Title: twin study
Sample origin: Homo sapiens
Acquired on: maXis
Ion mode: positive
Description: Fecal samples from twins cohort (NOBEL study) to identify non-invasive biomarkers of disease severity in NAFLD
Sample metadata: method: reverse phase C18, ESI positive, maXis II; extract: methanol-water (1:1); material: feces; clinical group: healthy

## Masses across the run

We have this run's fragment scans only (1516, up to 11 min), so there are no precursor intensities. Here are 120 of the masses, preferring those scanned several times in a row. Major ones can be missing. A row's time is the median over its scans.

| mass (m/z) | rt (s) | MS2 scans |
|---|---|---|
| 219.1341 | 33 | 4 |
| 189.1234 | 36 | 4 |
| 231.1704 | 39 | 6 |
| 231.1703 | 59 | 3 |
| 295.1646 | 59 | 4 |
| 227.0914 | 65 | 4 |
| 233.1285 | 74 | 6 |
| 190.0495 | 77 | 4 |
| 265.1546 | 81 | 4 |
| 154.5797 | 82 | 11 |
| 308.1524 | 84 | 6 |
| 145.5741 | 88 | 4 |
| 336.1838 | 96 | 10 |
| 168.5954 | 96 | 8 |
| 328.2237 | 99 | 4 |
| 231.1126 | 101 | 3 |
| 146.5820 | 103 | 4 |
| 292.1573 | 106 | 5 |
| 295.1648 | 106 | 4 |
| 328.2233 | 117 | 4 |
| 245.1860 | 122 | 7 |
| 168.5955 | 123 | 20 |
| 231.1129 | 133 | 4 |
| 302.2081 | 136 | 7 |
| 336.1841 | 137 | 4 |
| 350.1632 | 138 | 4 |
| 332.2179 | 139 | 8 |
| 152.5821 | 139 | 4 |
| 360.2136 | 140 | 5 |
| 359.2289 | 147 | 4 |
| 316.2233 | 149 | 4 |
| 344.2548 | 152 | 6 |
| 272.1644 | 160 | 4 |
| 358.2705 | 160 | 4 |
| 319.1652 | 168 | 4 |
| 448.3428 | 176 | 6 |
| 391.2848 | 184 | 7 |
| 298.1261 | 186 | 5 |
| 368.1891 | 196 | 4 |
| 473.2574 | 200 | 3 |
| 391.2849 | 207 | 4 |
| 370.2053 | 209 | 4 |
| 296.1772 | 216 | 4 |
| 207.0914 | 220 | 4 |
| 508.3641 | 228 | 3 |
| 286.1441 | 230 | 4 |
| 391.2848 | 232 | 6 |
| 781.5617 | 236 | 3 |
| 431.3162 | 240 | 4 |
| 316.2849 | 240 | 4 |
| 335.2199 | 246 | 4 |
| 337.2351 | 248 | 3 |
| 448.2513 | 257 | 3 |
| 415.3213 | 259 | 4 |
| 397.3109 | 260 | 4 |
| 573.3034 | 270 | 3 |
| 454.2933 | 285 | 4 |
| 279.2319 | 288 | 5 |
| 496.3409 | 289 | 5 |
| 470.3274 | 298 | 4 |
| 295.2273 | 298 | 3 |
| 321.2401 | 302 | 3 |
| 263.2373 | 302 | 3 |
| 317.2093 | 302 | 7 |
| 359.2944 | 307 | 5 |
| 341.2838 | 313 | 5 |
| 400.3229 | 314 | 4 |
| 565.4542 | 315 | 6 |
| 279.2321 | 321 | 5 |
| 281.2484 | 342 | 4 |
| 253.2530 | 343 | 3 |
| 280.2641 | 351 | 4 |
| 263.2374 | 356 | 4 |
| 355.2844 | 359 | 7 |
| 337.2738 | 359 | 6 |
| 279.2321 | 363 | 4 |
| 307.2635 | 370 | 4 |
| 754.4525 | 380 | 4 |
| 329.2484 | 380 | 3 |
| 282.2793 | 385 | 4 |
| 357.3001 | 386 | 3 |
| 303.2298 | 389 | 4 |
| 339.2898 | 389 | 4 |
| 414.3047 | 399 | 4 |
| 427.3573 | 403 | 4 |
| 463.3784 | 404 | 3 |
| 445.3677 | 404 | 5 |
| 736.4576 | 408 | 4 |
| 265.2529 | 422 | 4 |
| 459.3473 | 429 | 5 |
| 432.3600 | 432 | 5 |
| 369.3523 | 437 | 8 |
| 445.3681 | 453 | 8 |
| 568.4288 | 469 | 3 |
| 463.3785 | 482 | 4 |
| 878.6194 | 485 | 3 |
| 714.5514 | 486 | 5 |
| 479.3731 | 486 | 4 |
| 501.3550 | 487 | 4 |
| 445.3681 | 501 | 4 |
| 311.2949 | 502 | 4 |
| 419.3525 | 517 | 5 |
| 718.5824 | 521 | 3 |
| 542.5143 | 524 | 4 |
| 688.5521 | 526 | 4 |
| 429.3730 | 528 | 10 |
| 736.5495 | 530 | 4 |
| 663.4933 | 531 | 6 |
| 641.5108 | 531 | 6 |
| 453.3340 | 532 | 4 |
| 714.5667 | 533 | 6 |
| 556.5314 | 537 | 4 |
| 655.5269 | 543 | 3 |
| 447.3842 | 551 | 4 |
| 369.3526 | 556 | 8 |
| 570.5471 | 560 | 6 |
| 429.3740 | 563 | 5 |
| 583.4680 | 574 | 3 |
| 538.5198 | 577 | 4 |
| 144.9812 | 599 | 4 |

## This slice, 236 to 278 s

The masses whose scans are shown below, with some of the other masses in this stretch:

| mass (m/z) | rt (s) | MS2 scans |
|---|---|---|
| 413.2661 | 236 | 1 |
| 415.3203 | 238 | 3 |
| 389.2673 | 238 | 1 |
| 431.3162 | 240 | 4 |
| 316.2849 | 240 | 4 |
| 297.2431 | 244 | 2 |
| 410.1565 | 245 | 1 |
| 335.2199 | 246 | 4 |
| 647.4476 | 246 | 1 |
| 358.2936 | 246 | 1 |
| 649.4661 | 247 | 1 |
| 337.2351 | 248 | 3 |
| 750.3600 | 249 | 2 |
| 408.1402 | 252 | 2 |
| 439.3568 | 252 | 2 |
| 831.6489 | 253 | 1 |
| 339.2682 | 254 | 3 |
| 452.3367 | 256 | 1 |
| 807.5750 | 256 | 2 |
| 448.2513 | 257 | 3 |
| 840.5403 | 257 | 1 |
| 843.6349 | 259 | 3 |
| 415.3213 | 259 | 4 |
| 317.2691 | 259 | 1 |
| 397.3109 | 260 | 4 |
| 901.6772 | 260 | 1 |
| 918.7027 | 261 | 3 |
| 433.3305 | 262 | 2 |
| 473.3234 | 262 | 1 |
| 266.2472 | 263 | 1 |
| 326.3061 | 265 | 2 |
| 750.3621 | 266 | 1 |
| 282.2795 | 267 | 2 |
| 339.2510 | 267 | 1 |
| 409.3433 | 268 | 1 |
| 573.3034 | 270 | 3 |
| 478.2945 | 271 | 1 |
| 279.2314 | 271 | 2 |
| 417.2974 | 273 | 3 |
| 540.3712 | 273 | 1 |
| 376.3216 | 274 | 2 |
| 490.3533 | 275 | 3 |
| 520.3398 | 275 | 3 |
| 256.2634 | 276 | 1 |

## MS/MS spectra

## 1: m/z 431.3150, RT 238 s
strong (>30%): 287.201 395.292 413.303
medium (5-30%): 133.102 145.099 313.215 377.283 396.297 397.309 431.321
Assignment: Composition C27H43O4+; not identified further. (p = 1.00)

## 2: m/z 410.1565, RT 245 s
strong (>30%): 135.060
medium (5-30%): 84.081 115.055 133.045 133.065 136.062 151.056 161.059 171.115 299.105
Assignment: Composition C24H22F2NO3+; not identified further. (p = 1.00) Class: Lactams.

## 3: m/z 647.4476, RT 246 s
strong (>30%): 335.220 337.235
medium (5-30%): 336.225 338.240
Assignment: Tentative composition C36H64NaO8+. (p = 0.80)

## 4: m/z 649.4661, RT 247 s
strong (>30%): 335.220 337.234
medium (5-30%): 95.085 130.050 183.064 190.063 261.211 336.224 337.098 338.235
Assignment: Small ions: 130.050 C5H8NO3+, 95.085 C7H11+.

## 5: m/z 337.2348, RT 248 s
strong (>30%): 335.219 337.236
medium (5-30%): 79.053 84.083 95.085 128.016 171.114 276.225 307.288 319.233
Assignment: Small ions: 95.085 C7H11+, 79.053 C6H7+.

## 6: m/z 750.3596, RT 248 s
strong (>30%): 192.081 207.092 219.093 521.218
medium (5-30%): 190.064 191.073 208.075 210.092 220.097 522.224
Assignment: Not annotated.

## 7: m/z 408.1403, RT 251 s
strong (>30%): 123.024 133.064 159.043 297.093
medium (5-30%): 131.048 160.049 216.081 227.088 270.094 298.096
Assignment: C24H20F2NO3+; most likely C24H19F2NO3 as [M+H]+. No structure assigned. (p = 0.88). Class: Organooxygen compounds.
Chance of each structure for C24H19F2NO3 [M+H]+:
O=C(CCC1C(=O)N(c2ccc(F)cc2)C1c1ccc(O)cc1)c1ccc(F)cc1 46%
O=C(CCC1C(=O)N(c2ccccc2F)C1c1ccc(O)cc1)c1ccc(F)cc1 4%
O=C(CCC1C(=O)N(c2ccc(F)cc2)C1c1ccccc1O)c1ccc(F)cc1 4%
not listed 46%

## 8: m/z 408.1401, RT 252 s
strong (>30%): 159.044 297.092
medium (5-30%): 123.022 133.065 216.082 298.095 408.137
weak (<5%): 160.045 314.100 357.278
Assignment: C24H20F2NO3+; most likely C24H19F2NO3 as [M+H]+. No structure assigned.

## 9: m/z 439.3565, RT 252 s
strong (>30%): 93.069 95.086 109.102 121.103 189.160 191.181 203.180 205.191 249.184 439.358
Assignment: Composition C30H47O2+; not identified further.

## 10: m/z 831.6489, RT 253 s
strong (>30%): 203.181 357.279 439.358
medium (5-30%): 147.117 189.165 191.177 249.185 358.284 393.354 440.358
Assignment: Unassigned.

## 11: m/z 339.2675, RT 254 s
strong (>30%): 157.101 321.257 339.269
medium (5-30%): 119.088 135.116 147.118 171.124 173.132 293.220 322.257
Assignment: Tentative composition C24H35O+. (p = 0.53)

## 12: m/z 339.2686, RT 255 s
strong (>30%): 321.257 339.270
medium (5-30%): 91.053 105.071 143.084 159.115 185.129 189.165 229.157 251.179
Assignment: Precursor loses H2O to 321.257.

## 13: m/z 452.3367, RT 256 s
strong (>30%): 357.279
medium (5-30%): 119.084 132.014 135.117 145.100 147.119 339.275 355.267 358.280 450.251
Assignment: C26H46NO5+; most likely C26H42O5 as [M+NH4]+. No structure assigned.

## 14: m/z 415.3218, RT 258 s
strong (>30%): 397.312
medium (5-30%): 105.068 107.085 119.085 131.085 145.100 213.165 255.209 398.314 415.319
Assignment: Composition C27H43O3+; not identified further. A better scan would help confirm this.

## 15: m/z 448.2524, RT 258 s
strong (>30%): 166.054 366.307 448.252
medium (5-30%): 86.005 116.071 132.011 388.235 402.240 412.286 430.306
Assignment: No confident match or formula.

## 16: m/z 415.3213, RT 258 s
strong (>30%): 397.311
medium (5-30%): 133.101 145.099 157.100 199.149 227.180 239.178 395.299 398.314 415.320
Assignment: Composition C27H43O3+; not identified further.

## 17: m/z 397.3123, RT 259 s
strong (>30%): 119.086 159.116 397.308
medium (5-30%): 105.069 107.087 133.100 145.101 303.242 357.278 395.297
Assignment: Small ions: 159.116 C12H15+, 145.101 C11H13+, 119.086 C9H11+, 105.069 C8H9+.

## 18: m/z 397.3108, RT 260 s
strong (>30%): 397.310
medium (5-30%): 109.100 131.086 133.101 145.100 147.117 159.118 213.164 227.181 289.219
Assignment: Composition C27H41O2+; not identified further. A better scan would help confirm this.

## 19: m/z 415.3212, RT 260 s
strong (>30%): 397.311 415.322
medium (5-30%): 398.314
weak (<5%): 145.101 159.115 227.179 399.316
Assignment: Composition C27H43O3+; not identified further. A better scan would help confirm this.

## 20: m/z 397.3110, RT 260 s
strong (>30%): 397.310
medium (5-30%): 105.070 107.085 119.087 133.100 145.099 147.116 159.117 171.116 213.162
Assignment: Composition C27H41O2+; not identified further.

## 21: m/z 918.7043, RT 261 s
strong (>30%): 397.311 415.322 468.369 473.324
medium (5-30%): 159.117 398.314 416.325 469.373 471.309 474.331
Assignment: Tentative composition C54H96NO10+. This ion alone may not settle the call.

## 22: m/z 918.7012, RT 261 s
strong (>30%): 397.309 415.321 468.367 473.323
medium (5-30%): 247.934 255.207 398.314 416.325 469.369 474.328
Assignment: Tentative composition C54H96NO10+. This ion alone may not settle the call. (p = 0.77)

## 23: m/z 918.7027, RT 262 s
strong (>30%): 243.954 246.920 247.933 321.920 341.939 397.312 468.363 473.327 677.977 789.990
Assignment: Tentative composition C54H96NO10+. This ion alone may not settle the call. Much of the strong signal is not assigned to this ion.

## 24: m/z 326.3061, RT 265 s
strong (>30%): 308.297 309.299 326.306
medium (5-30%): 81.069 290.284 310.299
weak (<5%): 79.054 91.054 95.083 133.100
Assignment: Tentative composition C20H40NO2+.

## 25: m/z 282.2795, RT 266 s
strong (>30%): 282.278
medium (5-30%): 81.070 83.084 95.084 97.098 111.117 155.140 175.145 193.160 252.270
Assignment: Tentative composition C18H36NO+.

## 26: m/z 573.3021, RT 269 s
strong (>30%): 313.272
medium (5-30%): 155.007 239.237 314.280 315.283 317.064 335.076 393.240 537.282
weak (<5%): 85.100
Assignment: Probably LPI 16:0, C25H49O12P, as [M+H]+. (p = 0.84)

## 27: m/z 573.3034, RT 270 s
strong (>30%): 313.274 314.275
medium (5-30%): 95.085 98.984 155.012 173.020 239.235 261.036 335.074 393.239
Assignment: Probably LPI 16:0, C25H49O12P, as [M+H]+. (p = 0.85)

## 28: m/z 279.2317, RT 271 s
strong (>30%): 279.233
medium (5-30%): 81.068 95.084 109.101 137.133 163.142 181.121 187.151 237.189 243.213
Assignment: Small ions: 109.101 C8H13+.

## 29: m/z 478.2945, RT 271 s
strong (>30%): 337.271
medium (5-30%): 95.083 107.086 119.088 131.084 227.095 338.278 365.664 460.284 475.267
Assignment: LPE 18:2, C23H44NO7P, [M+H]+; lysophosphatidylethanolamine by its class-specific fragments.

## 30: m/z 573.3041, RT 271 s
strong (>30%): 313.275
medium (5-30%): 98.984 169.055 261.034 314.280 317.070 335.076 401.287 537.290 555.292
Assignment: Composition C25H50O12P+; not identified further. A better scan would help confirm this.

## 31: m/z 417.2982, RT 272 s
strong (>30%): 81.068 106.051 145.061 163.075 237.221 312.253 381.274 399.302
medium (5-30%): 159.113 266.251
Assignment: Small ions: 159.113 C7H15N2O2+, 145.061 C5H9N2O3+.

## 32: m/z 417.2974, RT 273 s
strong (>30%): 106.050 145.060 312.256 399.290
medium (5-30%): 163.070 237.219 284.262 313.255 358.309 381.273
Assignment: Tentative composition C21H41N2O6+. A better scan would help confirm this.

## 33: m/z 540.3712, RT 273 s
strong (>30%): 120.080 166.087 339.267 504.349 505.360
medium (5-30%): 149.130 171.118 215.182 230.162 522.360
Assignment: Tentative composition C30H54NO5S+. (p = 0.77) Class: Steroids and steroid derivatives.

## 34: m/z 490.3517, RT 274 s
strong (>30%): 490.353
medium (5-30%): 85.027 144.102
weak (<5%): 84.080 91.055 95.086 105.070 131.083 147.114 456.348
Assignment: Tentative composition C29H48NO5+. A better scan would help confirm this.

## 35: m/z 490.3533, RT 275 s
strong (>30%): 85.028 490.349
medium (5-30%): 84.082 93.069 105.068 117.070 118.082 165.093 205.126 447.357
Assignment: Tentative composition C29H48NO5+.

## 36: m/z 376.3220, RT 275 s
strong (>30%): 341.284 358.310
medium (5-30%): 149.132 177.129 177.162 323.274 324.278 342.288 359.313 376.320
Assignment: [M+H]+ of C24H41NO2; a weak lead is CC(CCC(N)=O)C1CCC2C3CCC4CC(O)CCC4(C)C3CCC12C or something close to it.

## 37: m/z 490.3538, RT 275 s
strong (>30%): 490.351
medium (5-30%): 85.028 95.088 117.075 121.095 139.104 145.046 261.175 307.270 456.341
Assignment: Tentative composition C29H48NO5+. A better scan would help confirm this.

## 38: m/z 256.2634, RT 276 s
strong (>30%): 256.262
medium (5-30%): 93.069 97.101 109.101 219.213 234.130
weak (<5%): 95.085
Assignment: Composition C16H34NO+; not identified further. (p = 0.97)

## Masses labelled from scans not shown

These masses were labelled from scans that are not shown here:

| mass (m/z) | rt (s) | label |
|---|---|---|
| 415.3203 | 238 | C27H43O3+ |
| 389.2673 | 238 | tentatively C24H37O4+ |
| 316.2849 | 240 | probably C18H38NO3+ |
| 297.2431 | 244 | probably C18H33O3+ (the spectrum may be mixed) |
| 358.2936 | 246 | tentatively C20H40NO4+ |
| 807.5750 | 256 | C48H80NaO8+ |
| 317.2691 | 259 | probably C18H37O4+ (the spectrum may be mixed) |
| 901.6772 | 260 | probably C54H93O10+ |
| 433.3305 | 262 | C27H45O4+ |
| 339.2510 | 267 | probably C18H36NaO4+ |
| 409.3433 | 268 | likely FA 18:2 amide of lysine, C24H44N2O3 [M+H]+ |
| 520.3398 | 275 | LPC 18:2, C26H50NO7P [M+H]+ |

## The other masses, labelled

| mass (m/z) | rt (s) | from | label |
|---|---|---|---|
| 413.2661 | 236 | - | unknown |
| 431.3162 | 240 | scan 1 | C27H43O4+ |
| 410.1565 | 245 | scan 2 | C24H22F2NO3+ |
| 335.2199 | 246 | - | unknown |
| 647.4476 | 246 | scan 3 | tentatively C36H64NaO8+ |
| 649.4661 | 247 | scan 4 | unknown |
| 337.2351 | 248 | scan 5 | unknown |
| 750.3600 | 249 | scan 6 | unknown |
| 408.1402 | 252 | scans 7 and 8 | probably C24H19F2NO3 [M+H]+ |
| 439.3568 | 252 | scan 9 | probably C30H47O2+ |
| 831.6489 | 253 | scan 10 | unknown |
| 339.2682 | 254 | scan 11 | tentatively C24H35O+ |
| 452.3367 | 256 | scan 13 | probably C26H42O5 [M+NH4]+ |
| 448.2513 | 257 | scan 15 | unknown |
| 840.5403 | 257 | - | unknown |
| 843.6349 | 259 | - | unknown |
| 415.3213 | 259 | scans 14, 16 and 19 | probably C27H43O3+ |
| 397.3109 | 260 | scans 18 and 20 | probably C27H41O2+ |
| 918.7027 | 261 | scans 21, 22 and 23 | tentatively C54H96NO10+ |
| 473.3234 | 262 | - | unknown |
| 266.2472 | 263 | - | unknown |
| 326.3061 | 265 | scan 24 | tentatively C20H40NO2+ |
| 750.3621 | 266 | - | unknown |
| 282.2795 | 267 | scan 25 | tentatively C18H36NO+ |
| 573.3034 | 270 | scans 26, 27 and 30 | likely LPI 16:0, C25H49O12P [M+H]+ |
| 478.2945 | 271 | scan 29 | LPE 18:2, C23H44NO7P [M+H]+ |
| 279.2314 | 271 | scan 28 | unknown |
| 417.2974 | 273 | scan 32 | tentatively C21H41N2O6+ |
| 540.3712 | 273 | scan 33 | tentatively C30H54NO5S+ |
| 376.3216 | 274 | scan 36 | tentatively CC(CCC(N)=O)C1CCC2C3CCC4CC(O)CCC4(C)C3CCC12C or an isomer, C24H41NO2 [M+H]+ |
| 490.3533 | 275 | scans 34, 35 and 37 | tentatively C29H48NO5+ |
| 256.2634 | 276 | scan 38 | C16H34NO+ |